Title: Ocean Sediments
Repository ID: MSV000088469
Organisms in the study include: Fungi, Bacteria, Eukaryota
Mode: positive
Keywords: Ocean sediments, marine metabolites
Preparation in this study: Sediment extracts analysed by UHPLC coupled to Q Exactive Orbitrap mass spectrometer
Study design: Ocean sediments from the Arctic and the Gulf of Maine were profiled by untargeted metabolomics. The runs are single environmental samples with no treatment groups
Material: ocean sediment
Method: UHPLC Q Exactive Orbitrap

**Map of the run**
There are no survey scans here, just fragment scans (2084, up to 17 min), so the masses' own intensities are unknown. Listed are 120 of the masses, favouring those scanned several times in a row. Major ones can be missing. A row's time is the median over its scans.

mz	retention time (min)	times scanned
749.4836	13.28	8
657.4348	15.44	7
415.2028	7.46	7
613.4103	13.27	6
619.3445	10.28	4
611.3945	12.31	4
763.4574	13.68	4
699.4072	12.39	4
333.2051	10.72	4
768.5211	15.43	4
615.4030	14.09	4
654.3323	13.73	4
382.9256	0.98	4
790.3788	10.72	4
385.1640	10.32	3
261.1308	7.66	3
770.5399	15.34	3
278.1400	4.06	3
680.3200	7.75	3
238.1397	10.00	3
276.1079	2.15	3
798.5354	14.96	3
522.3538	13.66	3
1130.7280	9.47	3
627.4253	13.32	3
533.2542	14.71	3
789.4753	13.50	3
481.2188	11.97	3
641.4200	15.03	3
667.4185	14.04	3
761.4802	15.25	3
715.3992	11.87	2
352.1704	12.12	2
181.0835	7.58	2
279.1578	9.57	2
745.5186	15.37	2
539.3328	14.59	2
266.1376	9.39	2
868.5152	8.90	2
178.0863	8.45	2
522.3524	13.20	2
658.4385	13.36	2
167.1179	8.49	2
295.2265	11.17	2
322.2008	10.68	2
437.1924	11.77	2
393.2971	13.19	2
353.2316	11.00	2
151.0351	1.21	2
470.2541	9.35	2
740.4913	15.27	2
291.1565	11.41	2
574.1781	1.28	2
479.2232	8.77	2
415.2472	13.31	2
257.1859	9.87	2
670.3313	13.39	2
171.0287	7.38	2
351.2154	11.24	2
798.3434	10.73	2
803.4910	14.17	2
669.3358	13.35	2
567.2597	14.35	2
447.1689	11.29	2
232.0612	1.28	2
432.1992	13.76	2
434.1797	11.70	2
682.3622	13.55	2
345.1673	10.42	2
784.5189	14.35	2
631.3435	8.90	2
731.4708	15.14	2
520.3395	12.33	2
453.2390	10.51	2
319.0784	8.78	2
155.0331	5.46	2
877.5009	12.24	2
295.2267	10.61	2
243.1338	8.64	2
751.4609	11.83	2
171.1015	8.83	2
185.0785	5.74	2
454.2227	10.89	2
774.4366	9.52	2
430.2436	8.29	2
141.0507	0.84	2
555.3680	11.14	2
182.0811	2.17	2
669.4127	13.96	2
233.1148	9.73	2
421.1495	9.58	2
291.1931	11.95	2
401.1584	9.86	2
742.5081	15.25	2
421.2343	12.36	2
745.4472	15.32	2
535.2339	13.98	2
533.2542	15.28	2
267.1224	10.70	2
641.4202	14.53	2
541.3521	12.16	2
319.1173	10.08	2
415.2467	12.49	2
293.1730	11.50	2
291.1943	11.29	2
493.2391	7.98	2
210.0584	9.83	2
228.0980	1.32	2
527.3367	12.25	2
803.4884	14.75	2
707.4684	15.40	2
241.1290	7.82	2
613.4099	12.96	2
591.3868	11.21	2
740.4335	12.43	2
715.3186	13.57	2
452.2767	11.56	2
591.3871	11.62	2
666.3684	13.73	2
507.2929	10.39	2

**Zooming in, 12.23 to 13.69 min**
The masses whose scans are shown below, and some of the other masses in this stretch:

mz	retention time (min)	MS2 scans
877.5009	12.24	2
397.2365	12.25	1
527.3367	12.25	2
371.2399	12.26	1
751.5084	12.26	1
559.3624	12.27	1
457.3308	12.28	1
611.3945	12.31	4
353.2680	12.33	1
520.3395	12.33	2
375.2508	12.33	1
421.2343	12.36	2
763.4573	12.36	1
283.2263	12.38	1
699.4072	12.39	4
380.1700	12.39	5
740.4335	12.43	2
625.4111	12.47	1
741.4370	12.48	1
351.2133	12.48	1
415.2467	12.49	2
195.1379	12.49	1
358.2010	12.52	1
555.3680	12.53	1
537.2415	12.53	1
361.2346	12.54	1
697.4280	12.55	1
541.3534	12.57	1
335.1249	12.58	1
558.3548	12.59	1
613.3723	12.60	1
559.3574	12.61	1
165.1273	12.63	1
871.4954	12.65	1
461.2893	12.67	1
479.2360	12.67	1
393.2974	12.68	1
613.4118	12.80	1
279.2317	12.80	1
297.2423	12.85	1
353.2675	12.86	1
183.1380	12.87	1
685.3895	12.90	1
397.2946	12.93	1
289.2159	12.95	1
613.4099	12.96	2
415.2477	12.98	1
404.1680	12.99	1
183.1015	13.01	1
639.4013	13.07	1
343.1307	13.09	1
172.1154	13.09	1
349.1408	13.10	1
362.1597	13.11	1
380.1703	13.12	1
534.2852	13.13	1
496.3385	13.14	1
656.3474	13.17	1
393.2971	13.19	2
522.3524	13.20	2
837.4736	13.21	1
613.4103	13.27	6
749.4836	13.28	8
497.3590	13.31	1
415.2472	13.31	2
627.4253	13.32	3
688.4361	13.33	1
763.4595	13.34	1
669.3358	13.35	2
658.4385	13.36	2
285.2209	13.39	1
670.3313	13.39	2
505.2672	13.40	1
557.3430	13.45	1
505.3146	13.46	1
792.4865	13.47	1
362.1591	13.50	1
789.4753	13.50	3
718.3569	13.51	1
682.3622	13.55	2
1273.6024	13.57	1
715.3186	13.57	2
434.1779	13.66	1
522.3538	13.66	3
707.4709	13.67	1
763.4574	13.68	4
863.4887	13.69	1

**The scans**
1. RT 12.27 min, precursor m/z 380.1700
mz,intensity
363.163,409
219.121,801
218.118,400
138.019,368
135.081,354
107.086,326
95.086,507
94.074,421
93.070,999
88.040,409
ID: Tentative composition C19H26NO7+. Estimated probability 0.77.
Peaks:
  88.040 C3H6NO2+
  93.070 C7H9+
  95.086 C7H11+
  107.086 C8H11+
  135.081 C9H11O+
  138.019 C6H4NO3+
  218.118 C13H16NO2+

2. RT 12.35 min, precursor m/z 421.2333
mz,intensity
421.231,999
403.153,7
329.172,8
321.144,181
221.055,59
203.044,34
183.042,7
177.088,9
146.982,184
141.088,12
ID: C18H39O7P, seen as [M+Na]+. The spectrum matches Tri(butoxyethyl)phosphate, CCCCOCCOP(=O)(OCCOCCCC)OCCOCCCC (MSI level 2). Class: Organic acids and derivatives > Organic phosphoric acids and derivatives.
Peaks:
  141.088 C6H14NaO2+
  146.982 C2H5NaO4P+
  203.044 C6H13NaO4P+
  221.055 C6H15NaO5P+
  321.144 C12H27NaO6P+
  421.231 C18H39NaO7P+ precursor

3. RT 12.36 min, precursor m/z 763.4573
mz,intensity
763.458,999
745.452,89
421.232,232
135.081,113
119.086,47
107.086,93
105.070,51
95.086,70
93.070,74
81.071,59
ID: By mass alone: 135.081 C9H11O+, 119.086 C9H11+, 107.086 C8H11+, 105.070 C8H9+, 95.086 C7H11+, 93.070 C7H9+, 81.071 C6H9+. No confident formula. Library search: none.

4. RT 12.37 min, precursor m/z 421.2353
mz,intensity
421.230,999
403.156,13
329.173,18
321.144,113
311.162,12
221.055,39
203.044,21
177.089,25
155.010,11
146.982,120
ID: No confident formula. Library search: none.

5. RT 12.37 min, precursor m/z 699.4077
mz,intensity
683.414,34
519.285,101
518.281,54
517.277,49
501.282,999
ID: C38H60NaO10+; most likely C38H60O10 as [M+Na]+. No structure assigned. Estimated probability 0.85.
Peaks:
  501.282 C27H42NaO7+
  517.277 C27H42NaO8+

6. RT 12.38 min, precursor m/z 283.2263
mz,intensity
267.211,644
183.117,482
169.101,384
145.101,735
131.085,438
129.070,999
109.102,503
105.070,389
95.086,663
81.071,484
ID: Tentative formulas, best first: C17H31O3+ 0.60. Under C17H31O3+: assigned product ions: 145.101 C11H13+, 131.085 C10H11+, 129.070 C10H9+, 109.102 C8H13+, 105.070 C8H9+, 95.086 C7H11+, 81.071 C6H9+. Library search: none.

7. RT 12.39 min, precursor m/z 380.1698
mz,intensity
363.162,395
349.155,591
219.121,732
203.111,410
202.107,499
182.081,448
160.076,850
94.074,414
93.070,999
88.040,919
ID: Tentative composition C19H26NO7+. Estimated probability 0.77.
Peaks:
  88.040 C3H6NO2+
  93.070 C7H9+
  160.076 C10H10NO+
  182.081 C9H12NO3+
  202.107 C9H16NO4+

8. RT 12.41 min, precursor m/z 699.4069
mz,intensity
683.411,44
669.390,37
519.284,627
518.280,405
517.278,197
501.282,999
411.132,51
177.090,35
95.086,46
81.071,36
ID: C38H60NaO10+; most likely C38H60O10 as [M+Na]+. No structure assigned. Estimated probability 0.86.
Peaks:
  95.086 C7H11+
  501.282 C27H42NaO7+
  517.278 C27H42NaO8+

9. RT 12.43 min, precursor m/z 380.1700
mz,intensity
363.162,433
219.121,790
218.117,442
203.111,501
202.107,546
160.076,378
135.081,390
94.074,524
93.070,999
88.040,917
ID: Tentative composition C19H26NO7+. Estimated probability 0.77.
Peaks:
  88.040 C3H6NO2+
  93.070 C7H9+
  135.081 C9H11O+
  160.076 C10H10NO+
  202.107 C9H16NO4+
  218.117 C13H16NO2+

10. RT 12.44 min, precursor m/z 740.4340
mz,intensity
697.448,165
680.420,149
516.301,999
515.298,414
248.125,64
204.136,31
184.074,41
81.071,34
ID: Tentative composition C40H63NNaO10+.

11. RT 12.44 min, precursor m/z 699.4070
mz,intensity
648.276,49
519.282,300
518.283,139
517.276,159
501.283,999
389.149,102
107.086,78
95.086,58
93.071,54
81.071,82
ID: C38H60NaO10+; most likely C38H60O10 as [M+Na]+. No structure assigned. Estimated probability 0.83.
Peaks:
  81.071 C6H9+
  93.071 C7H9+
  95.086 C7H11+
  107.086 C8H11+
  501.283 C27H42NaO7+

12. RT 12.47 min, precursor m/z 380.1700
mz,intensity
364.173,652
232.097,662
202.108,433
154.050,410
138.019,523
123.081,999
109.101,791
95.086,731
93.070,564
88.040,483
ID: C19H26NO7+; most likely C19H25NO7 as [M+H]+. No structure assigned. Estimated probability 0.86.
Peaks:
  88.040 C3H6NO2+
  93.070 C7H9+
  95.086 C7H11+
  109.101 C8H13+
  123.081 C8H11O+
  138.019 C6H4NO3+
  154.050 C7H8NO3+
  202.108 C9H16NO4+
  232.097 C13H14NO3+

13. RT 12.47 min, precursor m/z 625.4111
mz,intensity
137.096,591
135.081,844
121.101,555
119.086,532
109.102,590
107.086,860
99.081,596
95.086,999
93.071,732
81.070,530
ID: By mass alone: 137.096 C9H13O+, 135.081 C9H11O+, 121.101 C9H13+, 119.086 C9H11+, 109.102 C8H13+, 107.086 C8H11+, 99.081 C6H11O+, 95.086 C7H11+, 93.071 C7H9+, 81.070 C6H9+. Tentative formulas, best first: C38H57O7+ 0.24. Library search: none.

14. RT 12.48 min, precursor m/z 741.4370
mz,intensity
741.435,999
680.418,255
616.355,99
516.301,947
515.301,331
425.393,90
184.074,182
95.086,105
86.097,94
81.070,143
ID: By mass alone: 95.086 C7H11+, 86.097 C5H12N+, 81.070 C6H9+. No confident formula. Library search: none.

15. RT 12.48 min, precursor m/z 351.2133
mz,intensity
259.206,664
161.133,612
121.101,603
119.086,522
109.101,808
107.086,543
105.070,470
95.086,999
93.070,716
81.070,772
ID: Tentative composition C18H32NaO5+. Estimated probability 0.58.
Peaks:
  81.070 C6H9+
  93.070 C7H9+
  95.086 C7H11+
  105.070 C8H9+
  107.086 C8H11+
  109.101 C8H13+
  119.086 C9H11+
  121.101 C9H13+
  161.133 C12H17+
  259.206 C18H27O+

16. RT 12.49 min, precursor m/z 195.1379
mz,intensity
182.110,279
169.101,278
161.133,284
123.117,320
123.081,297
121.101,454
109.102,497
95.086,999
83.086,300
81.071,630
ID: By mass alone: 161.133 C12H17+, 123.117 C9H15+, 123.081 C8H11O+, 121.101 C9H13+, 109.102 C8H13+, 95.086 C7H11+, 83.086 C6H11+, 81.071 C6H9+. No confident formula. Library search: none.

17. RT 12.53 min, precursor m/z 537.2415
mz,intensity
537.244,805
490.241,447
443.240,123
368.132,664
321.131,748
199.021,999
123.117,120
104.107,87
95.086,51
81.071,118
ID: By mass alone: 123.117 C9H15+, 104.107 C5H14NO+, 95.086 C7H11+, 81.071 C6H9+. Tentative formulas, best first: C30H37N2O5S+ 0.27. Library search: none.

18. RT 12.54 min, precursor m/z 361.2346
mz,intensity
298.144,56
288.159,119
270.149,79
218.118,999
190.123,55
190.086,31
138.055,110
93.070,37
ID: By mass alone: 138.055 C7H8NO2+. No confident formula. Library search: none.

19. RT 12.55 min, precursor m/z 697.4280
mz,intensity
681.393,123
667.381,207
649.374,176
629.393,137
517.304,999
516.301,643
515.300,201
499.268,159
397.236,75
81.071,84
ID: No confident formula. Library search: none.

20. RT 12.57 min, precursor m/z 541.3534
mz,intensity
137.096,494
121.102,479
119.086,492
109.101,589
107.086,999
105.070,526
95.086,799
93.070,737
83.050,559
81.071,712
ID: C33H49O6+; most likely C33H48O6 as [M+H]+. No structure assigned. Estimated probability 0.72.
Structure candidates for C33H48O6 [M+H]+, most likely first:
  Leptomycin, CCC(C=CC1OC(=O)C=CC1C)=CC(C)CC=CC(C)=CC(C)C(=O)C(C)C(O)C(C)CC(C)=CC(=O)O 19%
  other 81%
Peaks:
  81.071 C6H9+
  83.050 C5H7O+
  93.070 C7H9+
  95.086 C7H11+
  105.070 C8H9+
  107.086 C8H11+
  109.101 C8H13+
  119.086 C9H11+
  121.102 C9H13+
  137.096 C9H13O+

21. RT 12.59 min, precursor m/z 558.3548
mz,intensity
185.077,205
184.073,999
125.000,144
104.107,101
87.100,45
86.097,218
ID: [M+H]+ of LPC 21:4, C29H52NO7P (rule-based lipid annotation).
Peaks:
  86.097 C5H12N+
  104.107 C5H14NO+
  125.000 C2H6O4P+
  184.073 C5H15NO4P+

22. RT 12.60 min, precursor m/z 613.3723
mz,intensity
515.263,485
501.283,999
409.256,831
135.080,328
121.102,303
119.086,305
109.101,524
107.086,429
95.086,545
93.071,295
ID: By mass alone: 121.102 C9H13+, 119.086 C9H11+, 109.101 C8H13+, 107.086 C8H11+, 95.086 C7H11+. No confident formula. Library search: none.

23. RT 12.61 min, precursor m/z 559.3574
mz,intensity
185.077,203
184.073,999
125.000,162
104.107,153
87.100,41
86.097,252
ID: A weak lead: LPC 21:4, C29H52NO7P, [M+H]+. What was isolated is the M+1 isotope of that ion. Estimated probability 0.74.

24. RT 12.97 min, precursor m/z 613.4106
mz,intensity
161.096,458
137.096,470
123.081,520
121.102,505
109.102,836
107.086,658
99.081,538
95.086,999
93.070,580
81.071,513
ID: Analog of carbenoxolone (CC1(C(=O)O)CCC2(C)CCC3(C)C(=CC(=O)C4C5(C)CCC(OC(=O)CCC(=O)O)C(C)(C)C5CCC43C)C2C1); mass difference +42.0470, +C3H6. 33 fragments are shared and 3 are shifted. Ion C37H57O7+, neutral C37H56O7. Treat the relationship as a lead only.
Peaks:
  81.071 C6H9+
  93.070 C7H9+
  95.086 C7H11+
  107.086 C8H11+
  109.102 C8H13+
  121.102 C9H13+
  123.081 C8H11O+
  137.096 C9H13O+
  161.096 C11H13O+

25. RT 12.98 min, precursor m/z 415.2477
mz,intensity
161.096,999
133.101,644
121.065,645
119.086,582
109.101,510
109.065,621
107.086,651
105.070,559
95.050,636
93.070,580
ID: The ion is C25H35O5+. Estimated probability 0.98.
Peaks:
  93.070 C7H9+
  95.050 C6H7O+
  105.070 C8H9+
  107.086 C8H11+
  109.065 C7H9O+
  109.101 C8H13+
  119.086 C9H11+
  121.065 C8H9O+
  133.101 C10H13+
  161.096 C11H13O+

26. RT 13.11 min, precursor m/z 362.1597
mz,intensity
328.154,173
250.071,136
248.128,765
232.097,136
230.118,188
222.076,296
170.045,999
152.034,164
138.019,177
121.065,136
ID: The ion is C19H24NO6+. Estimated probability 0.93.
Peaks:
  121.065 C8H9O+
  138.019 C6H4NO3+
  152.034 C7H6NO3+
  170.045 C7H8NO4+
  222.076 C11H12NO4+
  230.118 C14H16NO2+
  232.097 C13H14NO3+
  248.128 C14H18NO3+
  250.071 C12H12NO5+

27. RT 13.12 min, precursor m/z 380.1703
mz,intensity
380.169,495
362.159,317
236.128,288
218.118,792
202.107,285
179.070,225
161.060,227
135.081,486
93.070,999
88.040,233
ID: C19H26NO7+; most likely C19H25NO7 as [M+H]+. No structure assigned. Estimated probability 0.79.
Peaks:
  88.040 C3H6NO2+
  93.070 C7H9+
  135.081 C9H11O+
  161.060 C10H9O2+
  179.070 C10H11O3+
  202.107 C9H16NO4+
  218.118 C13H16NO2+
  236.128 C13H18NO3+
  380.169 C19H26NO7+ precursor

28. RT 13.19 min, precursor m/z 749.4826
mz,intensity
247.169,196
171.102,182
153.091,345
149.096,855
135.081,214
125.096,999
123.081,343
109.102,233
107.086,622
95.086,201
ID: The ion is C42H69O11+. Estimated probability 0.96.
Peaks:
  95.086 C7H11+
  107.086 C8H11+
  109.102 C8H13+
  123.081 C8H11O+
  125.096 C8H13O+
  135.081 C9H11O+
  149.096 C10H13O+
  153.091 C9H13O2+
  171.102 C9H15O3+
  247.169 C16H23O2+

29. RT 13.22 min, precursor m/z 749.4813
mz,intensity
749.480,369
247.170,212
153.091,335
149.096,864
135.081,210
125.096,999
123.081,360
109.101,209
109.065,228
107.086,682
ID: The ion is C42H69O11+. Estimated probability 0.96.
Peaks:
  107.086 C8H11+
  109.065 C7H9O+
  109.101 C8H13+
  123.081 C8H11O+
  125.096 C8H13O+
  135.081 C9H11O+
  149.096 C10H13O+
  153.091 C9H13O2+
  247.170 C16H23O2+
  749.480 C42H69O11+ precursor

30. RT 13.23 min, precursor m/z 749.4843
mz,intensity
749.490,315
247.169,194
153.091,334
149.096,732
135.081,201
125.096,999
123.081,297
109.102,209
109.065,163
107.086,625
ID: The ion is C42H69O11+. Estimated probability 0.96.
Peaks:
  107.086 C8H11+
  109.065 C7H9O+
  109.102 C8H13+
  123.081 C8H11O+
  125.096 C8H13O+
  135.081 C9H11O+
  149.096 C10H13O+
  153.091 C9H13O2+
  749.490 C42H69O11+ precursor

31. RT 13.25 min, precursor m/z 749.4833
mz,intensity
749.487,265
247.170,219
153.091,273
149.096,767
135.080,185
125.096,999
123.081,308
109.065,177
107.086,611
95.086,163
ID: The ion is C42H69O11+. Estimated probability 0.96.
Peaks:
  95.086 C7H11+
  107.086 C8H11+
  109.065 C7H9O+
  123.081 C8H11O+
  125.096 C8H13O+
  135.080 C9H11O+
  149.096 C10H13O+
  153.091 C9H13O2+
  247.170 C16H23O2+
  749.487 C42H69O11+ precursor

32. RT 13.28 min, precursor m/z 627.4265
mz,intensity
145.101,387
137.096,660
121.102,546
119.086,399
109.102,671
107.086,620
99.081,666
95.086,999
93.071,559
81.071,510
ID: Level 3: related to the [M+H]+ ion of carbenoxolone, CC1(C(=O)O)CCC2(C)CCC3(C)C(=CC(=O)C4C5(C)CCC(OC(=O)CCC(=O)O)C(C)(C)C5CCC43C)C2C1, with +C4H8 (+56.0626 Da). (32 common, 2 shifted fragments) Formula C38H58O7, [M+H]+. The formula is firmer than the structure.
Peaks:
  81.071 C6H9+
  93.071 C7H9+
  95.086 C7H11+
  107.086 C8H11+
  109.102 C8H13+
  119.086 C9H11+
  121.102 C9H13+
  145.101 C11H13+

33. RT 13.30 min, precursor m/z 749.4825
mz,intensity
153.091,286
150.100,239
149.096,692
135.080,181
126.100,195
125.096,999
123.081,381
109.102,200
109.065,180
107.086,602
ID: The ion is C42H69O11+. Estimated probability 0.96.
Peaks:
  107.086 C8H11+
  109.065 C7H9O+
  109.102 C8H13+
  123.081 C8H11O+
  125.096 C8H13O+
  135.080 C9H11O+
  149.096 C10H13O+
  153.091 C9H13O2+

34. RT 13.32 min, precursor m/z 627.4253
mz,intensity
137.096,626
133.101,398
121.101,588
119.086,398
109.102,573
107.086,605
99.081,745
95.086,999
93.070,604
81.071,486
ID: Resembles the [M+H]+ spectrum of carbenoxolone (CC1(C(=O)O)CCC2(C)CCC3(C)C(=CC(=O)C4C5(C)CCC(OC(=O)CCC(=O)O)C(C)(C)C5CCC43C)C2C1, m/z 571.3629); the precursor differs by +C4H8. 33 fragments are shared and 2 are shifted. Ion C38H59O7+, neutral C38H58O7. The link is tentative.
Peaks:
  81.071 C6H9+
  93.070 C7H9+
  95.086 C7H11+
  107.086 C8H11+
  109.102 C8H13+
  119.086 C9H11+
  121.101 C9H13+
  133.101 C10H13+

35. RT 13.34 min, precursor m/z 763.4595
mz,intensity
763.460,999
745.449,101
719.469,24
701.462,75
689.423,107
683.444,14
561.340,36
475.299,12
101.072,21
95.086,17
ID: C40H68NaO12+; most likely C40H68O12 as [M+Na]+. No structure assigned. Estimated probability 0.95.
Peaks:
  95.086 C7H11+
  561.340 C30H50NaO8+
  689.423 C37H62NaO10+
  701.462 C39H66NaO9+
  745.449 C40H66NaO11+
  763.460 C40H68NaO12+ precursor

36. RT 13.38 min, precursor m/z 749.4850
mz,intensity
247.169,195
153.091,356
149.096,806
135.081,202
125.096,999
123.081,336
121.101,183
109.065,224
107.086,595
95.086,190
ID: The ion is C42H69O11+. Estimated probability 0.96.
Peaks:
  95.086 C7H11+
  107.086 C8H11+
  109.065 C7H9O+
  121.101 C9H13+
  123.081 C8H11O+
  125.096 C8H13O+
  135.081 C9H11O+
  149.096 C10H13O+
  153.091 C9H13O2+
  247.169 C16H23O2+

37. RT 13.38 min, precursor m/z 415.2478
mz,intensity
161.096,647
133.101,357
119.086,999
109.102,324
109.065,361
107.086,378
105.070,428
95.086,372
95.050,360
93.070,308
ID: The ion is C25H35O5+. Estimated probability 0.98.
Peaks:
  93.070 C7H9+
  95.050 C6H7O+
  95.086 C7H11+
  105.070 C8H9+
  107.086 C8H11+
  109.065 C7H9O+
  109.102 C8H13+
  119.086 C9H11+
  133.101 C10H13+
  161.096 C11H13O+

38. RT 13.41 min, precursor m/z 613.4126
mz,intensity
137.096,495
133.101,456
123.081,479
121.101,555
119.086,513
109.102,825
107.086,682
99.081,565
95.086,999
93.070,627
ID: The ion is C37H57O7+. Estimated probability 0.93.
Peaks:
  93.070 C7H9+
  95.086 C7H11+
  99.081 C6H11O+
  107.086 C8H11+
  109.102 C8H13+
  119.086 C9H11+
  121.101 C9H13+
  123.081 C8H11O+
  133.101 C10H13+
  137.096 C9H13O+

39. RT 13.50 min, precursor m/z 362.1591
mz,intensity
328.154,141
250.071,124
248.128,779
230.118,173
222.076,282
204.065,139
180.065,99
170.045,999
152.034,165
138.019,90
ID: The ion is C19H24NO6+. Estimated probability 0.93.
Peaks:
  138.019 C6H4NO3+
  152.034 C7H6NO3+
  170.045 C7H8NO4+
  180.065 C9H10NO3+
  204.065 C11H10NO3+
  222.076 C11H12NO4+
  230.118 C14H16NO2+
  248.128 C14H18NO3+
  250.071 C12H12NO5+

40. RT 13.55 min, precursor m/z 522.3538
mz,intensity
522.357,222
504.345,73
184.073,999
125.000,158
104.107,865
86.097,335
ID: Level 3: LPC 18:1 | C26H52NO7P | [M+H]+.
Peaks:
  86.097 C5H12N+
  104.107 C5H14NO+
  125.000 C2H6O4P+
  184.073 C5H15NO4P+
  504.345 C26H51NO6P+
  522.357 C26H53NO7P+ precursor

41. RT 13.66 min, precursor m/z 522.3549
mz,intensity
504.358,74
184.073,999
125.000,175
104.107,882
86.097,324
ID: Lipid: LPC 18:1 (C26H52NO7P, [M+H]+).
Peaks:
  86.097 C5H12N+
  104.107 C5H14NO+
  125.000 C2H6O4P+
  184.073 C5H15NO4P+

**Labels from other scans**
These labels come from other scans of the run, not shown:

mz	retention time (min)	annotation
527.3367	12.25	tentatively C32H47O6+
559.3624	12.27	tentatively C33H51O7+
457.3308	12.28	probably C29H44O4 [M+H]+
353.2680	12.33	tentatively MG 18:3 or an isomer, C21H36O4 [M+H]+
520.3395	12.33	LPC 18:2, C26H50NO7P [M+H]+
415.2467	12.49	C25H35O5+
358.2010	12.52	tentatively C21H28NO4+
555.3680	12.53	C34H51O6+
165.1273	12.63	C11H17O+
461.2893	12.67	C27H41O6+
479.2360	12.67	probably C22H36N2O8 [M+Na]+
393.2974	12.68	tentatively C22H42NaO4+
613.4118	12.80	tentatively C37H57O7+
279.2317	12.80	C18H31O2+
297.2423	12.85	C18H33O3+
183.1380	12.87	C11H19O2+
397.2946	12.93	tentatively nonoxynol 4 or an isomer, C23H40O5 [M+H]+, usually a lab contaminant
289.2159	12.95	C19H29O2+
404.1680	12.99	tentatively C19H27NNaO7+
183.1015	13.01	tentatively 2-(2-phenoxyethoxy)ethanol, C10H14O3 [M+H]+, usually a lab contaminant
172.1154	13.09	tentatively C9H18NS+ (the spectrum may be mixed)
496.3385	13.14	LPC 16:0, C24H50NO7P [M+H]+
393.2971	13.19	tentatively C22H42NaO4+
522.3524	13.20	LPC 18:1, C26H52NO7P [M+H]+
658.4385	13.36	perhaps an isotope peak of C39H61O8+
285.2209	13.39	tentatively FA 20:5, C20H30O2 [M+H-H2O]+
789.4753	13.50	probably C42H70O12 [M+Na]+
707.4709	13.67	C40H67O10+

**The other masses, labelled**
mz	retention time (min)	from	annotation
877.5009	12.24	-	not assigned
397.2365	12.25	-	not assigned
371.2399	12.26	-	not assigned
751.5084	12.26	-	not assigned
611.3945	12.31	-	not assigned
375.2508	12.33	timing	probably [M+Na]+ of the molecule that gives 353.2680 (tentatively MG 18:3 or an isomer)
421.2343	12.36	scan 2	putatively Tri(butoxyethyl)phosphate, C18H39O7P [M+Na]+, usually a lab contaminant
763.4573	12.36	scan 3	not assigned
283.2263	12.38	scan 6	not assigned
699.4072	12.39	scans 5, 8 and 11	probably C38H60O10 [M+Na]+
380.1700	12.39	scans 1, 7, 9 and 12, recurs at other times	probably C19H25NO7 [M+H]+ (perhaps background, or a peak's tail)
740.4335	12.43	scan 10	tentatively C40H63NNaO10+
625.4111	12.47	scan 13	not assigned
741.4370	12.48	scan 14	not assigned
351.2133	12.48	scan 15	tentatively C18H32NaO5+
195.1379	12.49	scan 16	not assigned
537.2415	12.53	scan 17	not assigned
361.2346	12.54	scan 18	not assigned
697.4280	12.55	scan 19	not assigned
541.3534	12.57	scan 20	probably C33H48O6 [M+H]+
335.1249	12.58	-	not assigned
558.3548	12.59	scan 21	LPC 21:4, C29H52NO7P [M+H]+
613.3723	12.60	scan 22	not assigned
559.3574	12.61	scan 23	perhaps an isotope peak of C29H53NO7P+
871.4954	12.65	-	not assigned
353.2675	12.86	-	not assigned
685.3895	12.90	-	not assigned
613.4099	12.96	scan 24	C37H57O7+
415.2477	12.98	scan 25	C25H35O5+
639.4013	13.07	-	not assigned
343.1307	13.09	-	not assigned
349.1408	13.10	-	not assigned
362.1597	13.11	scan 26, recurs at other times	C19H24NO6+ (perhaps background, or a peak's tail)
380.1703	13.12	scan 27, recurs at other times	probably C19H25NO7 [M+H]+ (perhaps background, or a peak's tail)
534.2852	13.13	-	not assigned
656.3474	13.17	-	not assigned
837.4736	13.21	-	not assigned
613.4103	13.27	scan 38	C37H57O7+
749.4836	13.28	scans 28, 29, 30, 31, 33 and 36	C42H69O11+
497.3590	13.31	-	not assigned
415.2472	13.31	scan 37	C25H35O5+
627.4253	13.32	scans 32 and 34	probably C38H58O7 [M+H]+
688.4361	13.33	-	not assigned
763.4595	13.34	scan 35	probably C40H68O12 [M+Na]+
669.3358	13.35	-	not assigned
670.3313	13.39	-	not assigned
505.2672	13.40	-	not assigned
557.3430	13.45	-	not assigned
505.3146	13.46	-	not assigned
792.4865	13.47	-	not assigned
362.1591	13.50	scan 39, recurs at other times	C19H24NO6+ (perhaps background, or a peak's tail)
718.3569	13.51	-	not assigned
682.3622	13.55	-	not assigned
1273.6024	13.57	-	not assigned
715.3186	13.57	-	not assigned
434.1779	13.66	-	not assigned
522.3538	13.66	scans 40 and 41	LPC 18:1, C26H52NO7P [M+H]+
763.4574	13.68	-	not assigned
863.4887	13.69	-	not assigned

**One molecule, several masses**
- At 12.33 min, 2 masses probably come from one molecule, tentatively MG 18:3 or an isomer (C21H36O4): 353.2680 [M+H]+ and 375.2508 [M+Na]+.